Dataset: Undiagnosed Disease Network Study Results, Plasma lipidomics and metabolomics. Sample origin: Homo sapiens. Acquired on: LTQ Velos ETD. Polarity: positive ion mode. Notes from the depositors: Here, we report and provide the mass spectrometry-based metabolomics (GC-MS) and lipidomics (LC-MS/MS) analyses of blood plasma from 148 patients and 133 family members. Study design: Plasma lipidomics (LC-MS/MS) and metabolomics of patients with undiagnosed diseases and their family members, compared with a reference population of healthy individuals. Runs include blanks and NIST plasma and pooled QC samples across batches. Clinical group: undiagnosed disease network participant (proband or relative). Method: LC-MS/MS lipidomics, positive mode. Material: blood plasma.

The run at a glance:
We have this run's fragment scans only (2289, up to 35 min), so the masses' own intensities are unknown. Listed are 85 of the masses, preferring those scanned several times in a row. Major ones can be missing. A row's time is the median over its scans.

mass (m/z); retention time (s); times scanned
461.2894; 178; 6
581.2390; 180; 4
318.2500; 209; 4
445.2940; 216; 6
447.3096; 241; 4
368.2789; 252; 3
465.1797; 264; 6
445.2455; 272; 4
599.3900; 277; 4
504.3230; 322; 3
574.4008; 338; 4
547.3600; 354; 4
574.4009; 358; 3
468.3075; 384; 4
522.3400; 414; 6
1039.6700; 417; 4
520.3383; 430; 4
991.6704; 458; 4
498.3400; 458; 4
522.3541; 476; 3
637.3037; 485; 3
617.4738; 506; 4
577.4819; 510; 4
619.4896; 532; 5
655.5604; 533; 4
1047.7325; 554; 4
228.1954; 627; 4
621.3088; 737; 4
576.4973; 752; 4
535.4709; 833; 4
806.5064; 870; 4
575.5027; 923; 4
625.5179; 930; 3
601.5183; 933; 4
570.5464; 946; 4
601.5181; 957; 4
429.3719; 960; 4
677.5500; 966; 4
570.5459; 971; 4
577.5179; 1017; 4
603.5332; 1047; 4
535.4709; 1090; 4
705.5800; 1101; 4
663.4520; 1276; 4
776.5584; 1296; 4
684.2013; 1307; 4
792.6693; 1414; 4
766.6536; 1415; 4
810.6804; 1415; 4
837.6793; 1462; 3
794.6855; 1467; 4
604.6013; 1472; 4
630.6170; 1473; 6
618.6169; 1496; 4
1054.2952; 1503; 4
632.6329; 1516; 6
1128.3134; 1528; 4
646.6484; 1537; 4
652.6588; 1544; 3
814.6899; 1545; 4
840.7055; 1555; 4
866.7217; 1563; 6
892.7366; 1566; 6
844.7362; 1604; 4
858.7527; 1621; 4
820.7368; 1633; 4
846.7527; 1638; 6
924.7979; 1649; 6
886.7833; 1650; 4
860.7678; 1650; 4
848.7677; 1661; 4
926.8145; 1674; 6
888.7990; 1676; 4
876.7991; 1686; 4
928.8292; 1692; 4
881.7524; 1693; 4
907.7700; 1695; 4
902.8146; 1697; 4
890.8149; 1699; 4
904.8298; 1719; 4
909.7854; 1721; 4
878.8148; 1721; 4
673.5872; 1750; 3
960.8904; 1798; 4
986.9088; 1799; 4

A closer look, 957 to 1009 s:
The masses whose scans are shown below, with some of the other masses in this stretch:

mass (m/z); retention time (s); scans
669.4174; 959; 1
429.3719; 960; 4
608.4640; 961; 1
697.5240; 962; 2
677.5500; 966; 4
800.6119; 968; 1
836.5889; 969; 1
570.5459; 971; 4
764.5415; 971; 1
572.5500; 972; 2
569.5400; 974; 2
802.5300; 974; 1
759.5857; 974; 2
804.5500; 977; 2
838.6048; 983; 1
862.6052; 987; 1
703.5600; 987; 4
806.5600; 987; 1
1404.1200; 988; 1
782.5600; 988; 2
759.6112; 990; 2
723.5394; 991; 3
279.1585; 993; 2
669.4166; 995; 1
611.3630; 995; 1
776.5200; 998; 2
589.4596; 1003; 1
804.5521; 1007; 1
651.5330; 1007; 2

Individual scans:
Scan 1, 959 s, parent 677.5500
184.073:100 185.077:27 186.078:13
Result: Likely inorganic or metal-containing ion. A better scan would help confirm this. Estimated probability 0.78.

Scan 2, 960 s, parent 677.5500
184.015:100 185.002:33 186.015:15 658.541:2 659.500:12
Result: Likely inorganic or metal-containing ion. A better scan would help confirm this. Estimated probability 0.78.

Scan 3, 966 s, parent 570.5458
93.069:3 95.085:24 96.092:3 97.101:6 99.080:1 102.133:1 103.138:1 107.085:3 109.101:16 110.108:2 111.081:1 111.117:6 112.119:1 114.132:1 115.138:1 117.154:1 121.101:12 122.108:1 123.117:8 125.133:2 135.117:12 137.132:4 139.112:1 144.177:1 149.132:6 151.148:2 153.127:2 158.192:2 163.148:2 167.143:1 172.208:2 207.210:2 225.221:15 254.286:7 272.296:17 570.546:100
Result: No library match. Formula: undetermined. Fragments with one fitting formula: 163.148 C12H19+, 153.127 C10H17O+, 151.148 C11H19+, 149.132 C11H17+, 137.132 C10H17+, 135.117 C10H15+, 125.133 C9H17+, 123.117 C9H15+, 121.101 C9H13+, 111.117 C8H15+, 111.081 C7H11O+, 109.101 C8H13+, 107.085 C8H11+, 97.101 C7H13+, 95.085 C7H11+, 93.069 C7H9+.

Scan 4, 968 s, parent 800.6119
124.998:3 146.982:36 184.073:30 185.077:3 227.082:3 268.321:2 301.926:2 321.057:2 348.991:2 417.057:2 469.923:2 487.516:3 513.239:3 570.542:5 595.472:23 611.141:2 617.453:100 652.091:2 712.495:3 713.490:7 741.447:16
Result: Ion C45H87NO8P+, likely [M+H]+ of C45H86NO8P; structure open. A better scan would help confirm this. Estimated probability 0.80.
Annotated peaks: 617.453 C34H66O7P+; 595.472 C35H66NO4P+•; 184.073 C5H15NO4P+

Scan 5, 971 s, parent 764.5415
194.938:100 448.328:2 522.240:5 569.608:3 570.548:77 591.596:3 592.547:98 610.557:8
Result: Best ion formula, uncertain: C40H79NO10P+. A better scan would help confirm this.

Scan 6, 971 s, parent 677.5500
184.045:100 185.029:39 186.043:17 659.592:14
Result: Best ion formula, uncertain: C37H76N2O6P+. What was isolated is the M+2 isotope of that ion.

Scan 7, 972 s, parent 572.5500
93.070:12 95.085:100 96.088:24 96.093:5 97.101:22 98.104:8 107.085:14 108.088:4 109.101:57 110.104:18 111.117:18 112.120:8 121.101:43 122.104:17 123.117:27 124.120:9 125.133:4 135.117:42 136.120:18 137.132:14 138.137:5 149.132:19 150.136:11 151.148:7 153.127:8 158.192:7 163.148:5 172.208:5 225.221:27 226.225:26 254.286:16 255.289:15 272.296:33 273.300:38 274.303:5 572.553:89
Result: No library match. Formula: undetermined. Fragments with one fitting formula: 163.148 C12H19+, 153.127 C10H17O+, 151.148 C11H19+, 149.132 C11H17+, 137.132 C10H17+, 135.117 C10H15+, 123.117 C9H15+, 121.101 C9H13+, 111.117 C8H15+, 109.101 C8H13+, 107.085 C8H11+, 97.101 C7H13+, 95.085 C7H11+, 93.070 C7H9+.

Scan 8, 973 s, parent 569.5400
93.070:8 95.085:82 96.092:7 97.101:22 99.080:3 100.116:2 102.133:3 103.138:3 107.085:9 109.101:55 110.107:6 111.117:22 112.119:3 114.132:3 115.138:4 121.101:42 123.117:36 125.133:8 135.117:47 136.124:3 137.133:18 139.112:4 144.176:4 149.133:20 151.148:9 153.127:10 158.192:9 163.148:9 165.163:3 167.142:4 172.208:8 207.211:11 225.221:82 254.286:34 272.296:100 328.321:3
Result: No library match. Formula: undetermined. Fragments with one fitting formula: 163.148 C12H19+, 153.127 C10H17O+, 151.148 C11H19+, 149.133 C11H17+, 137.133 C10H17+, 135.117 C10H15+, 125.133 C9H17+, 123.117 C9H15+, 121.101 C9H13+, 111.117 C8H15+, 109.101 C8H13+, 107.085 C8H11+, 97.101 C7H13+, 95.085 C7H11+, 93.070 C7H9+.

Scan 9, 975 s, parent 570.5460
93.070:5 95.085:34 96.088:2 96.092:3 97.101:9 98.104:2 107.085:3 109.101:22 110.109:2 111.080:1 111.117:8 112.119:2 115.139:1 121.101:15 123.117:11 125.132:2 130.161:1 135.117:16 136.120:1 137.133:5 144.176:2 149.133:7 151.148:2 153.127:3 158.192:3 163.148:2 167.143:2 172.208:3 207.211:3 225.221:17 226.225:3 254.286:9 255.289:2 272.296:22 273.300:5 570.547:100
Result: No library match. Formula: undetermined. Fragments with one fitting formula: 163.148 C12H19+, 153.127 C10H17O+, 151.148 C11H19+, 149.133 C11H17+, 137.133 C10H17+, 135.117 C10H15+, 125.132 C9H17+, 123.117 C9H15+, 121.101 C9H13+, 111.117 C8H15+, 109.101 C8H13+, 107.085 C8H11+, 97.101 C7H13+, 95.085 C7H11+, 93.070 C7H9+.

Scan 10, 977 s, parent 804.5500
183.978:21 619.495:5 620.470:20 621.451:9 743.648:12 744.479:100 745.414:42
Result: Best ion formula, uncertain: C44H80NNaO8P+. Much of the strong signal is not assigned to this ion.

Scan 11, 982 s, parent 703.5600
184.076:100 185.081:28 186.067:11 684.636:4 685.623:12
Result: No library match. Ranked ion formulas (unconfirmed): C42H75N2O6+ 0.09.

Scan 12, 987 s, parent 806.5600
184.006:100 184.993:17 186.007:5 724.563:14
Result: Best ion formula, uncertain: C46H79NO8P+. What was isolated is the M+2 isotope of that ion. Estimated probability 0.57.

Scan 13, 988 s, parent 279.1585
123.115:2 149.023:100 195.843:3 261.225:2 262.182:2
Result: Ion C16H23O4+, likely [M+H]+ of C16H22O4; structure open. Estimated probability 0.75. Class: Benzene and substituted derivatives. A better scan would help confirm this.
Annotated peaks: 149.023 C8H5O3+
Possible structures for C16H22O4 [M+H]+ (probability): 27% Diisobutyl phthalate, CC(C)COC(=O)c1ccccc1C(=O)OCC(C)C; 6% Octyl hydrogen phthalate, CCCCCCCCOC(=O)c1ccccc1C(=O)O; 6% Dibutyl phthalate, CCCCOC(=O)c1ccccc1C(=O)OCCCC; 61% other

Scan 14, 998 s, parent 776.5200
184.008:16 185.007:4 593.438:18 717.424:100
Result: Ion formula C42H76NNaO8P+; adduct and structure open. A better scan would help confirm this. Much of the strong signal is not assigned to this ion.

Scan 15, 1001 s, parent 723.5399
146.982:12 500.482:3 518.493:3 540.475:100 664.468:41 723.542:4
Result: A weak lead: SM 34:2;O2, C39H77N2O6P, [M+Na]+. Estimated probability 0.55.
Annotated peaks: 723.542 C39H77N2NaO6P+ precursor; 664.468 C36H68NNaO6P+; 146.982 C2H5NaO4P+

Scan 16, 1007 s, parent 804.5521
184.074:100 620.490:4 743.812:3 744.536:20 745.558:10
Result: Lipid: PC 38:7 (C46H78NO8P, [M+H]+).
Annotated peaks: 184.074 C5H15NO4P+

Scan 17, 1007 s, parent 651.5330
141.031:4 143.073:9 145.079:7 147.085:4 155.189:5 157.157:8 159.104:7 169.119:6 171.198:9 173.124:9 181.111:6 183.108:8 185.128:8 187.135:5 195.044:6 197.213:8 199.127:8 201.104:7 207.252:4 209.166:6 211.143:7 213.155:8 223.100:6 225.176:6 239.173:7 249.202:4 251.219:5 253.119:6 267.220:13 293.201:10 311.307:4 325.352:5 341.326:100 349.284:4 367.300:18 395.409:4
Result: Ion formula C43H71O4+; adduct and structure open. A better scan would help confirm this. Much of the strong signal is not assigned to this ion.

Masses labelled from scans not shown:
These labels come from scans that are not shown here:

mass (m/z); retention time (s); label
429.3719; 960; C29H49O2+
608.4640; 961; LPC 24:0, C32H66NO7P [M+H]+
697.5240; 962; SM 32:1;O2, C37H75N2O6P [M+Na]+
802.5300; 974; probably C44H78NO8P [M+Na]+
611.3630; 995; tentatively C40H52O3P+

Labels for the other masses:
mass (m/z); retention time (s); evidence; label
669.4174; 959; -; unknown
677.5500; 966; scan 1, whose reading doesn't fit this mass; unknown
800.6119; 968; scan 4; probably C45H86NO8P [M+H]+
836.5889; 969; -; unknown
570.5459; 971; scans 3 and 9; unknown
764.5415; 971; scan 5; tentatively C40H79NO10P+
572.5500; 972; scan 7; unknown
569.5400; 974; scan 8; unknown
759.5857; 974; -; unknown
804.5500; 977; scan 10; tentatively C44H80NNaO8P+ (the spectrum may be mixed)
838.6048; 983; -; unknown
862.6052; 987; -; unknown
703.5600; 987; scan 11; unknown
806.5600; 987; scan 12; perhaps an isotope peak of C46H79NO8P+
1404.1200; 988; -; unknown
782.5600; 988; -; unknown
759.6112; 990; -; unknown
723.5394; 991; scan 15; tentatively SM 34:2;O2, C39H77N2O6P [M+Na]+
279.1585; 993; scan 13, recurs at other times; probably C16H22O4 [M+H]+ (perhaps background, or a peak's tail)
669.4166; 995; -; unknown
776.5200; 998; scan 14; probably C42H76NNaO8P+ (the spectrum may be mixed)
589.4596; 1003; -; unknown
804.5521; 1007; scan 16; PC 38:7, C46H78NO8P [M+H]+
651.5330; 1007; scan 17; probably C43H71O4+ (the spectrum may be mixed)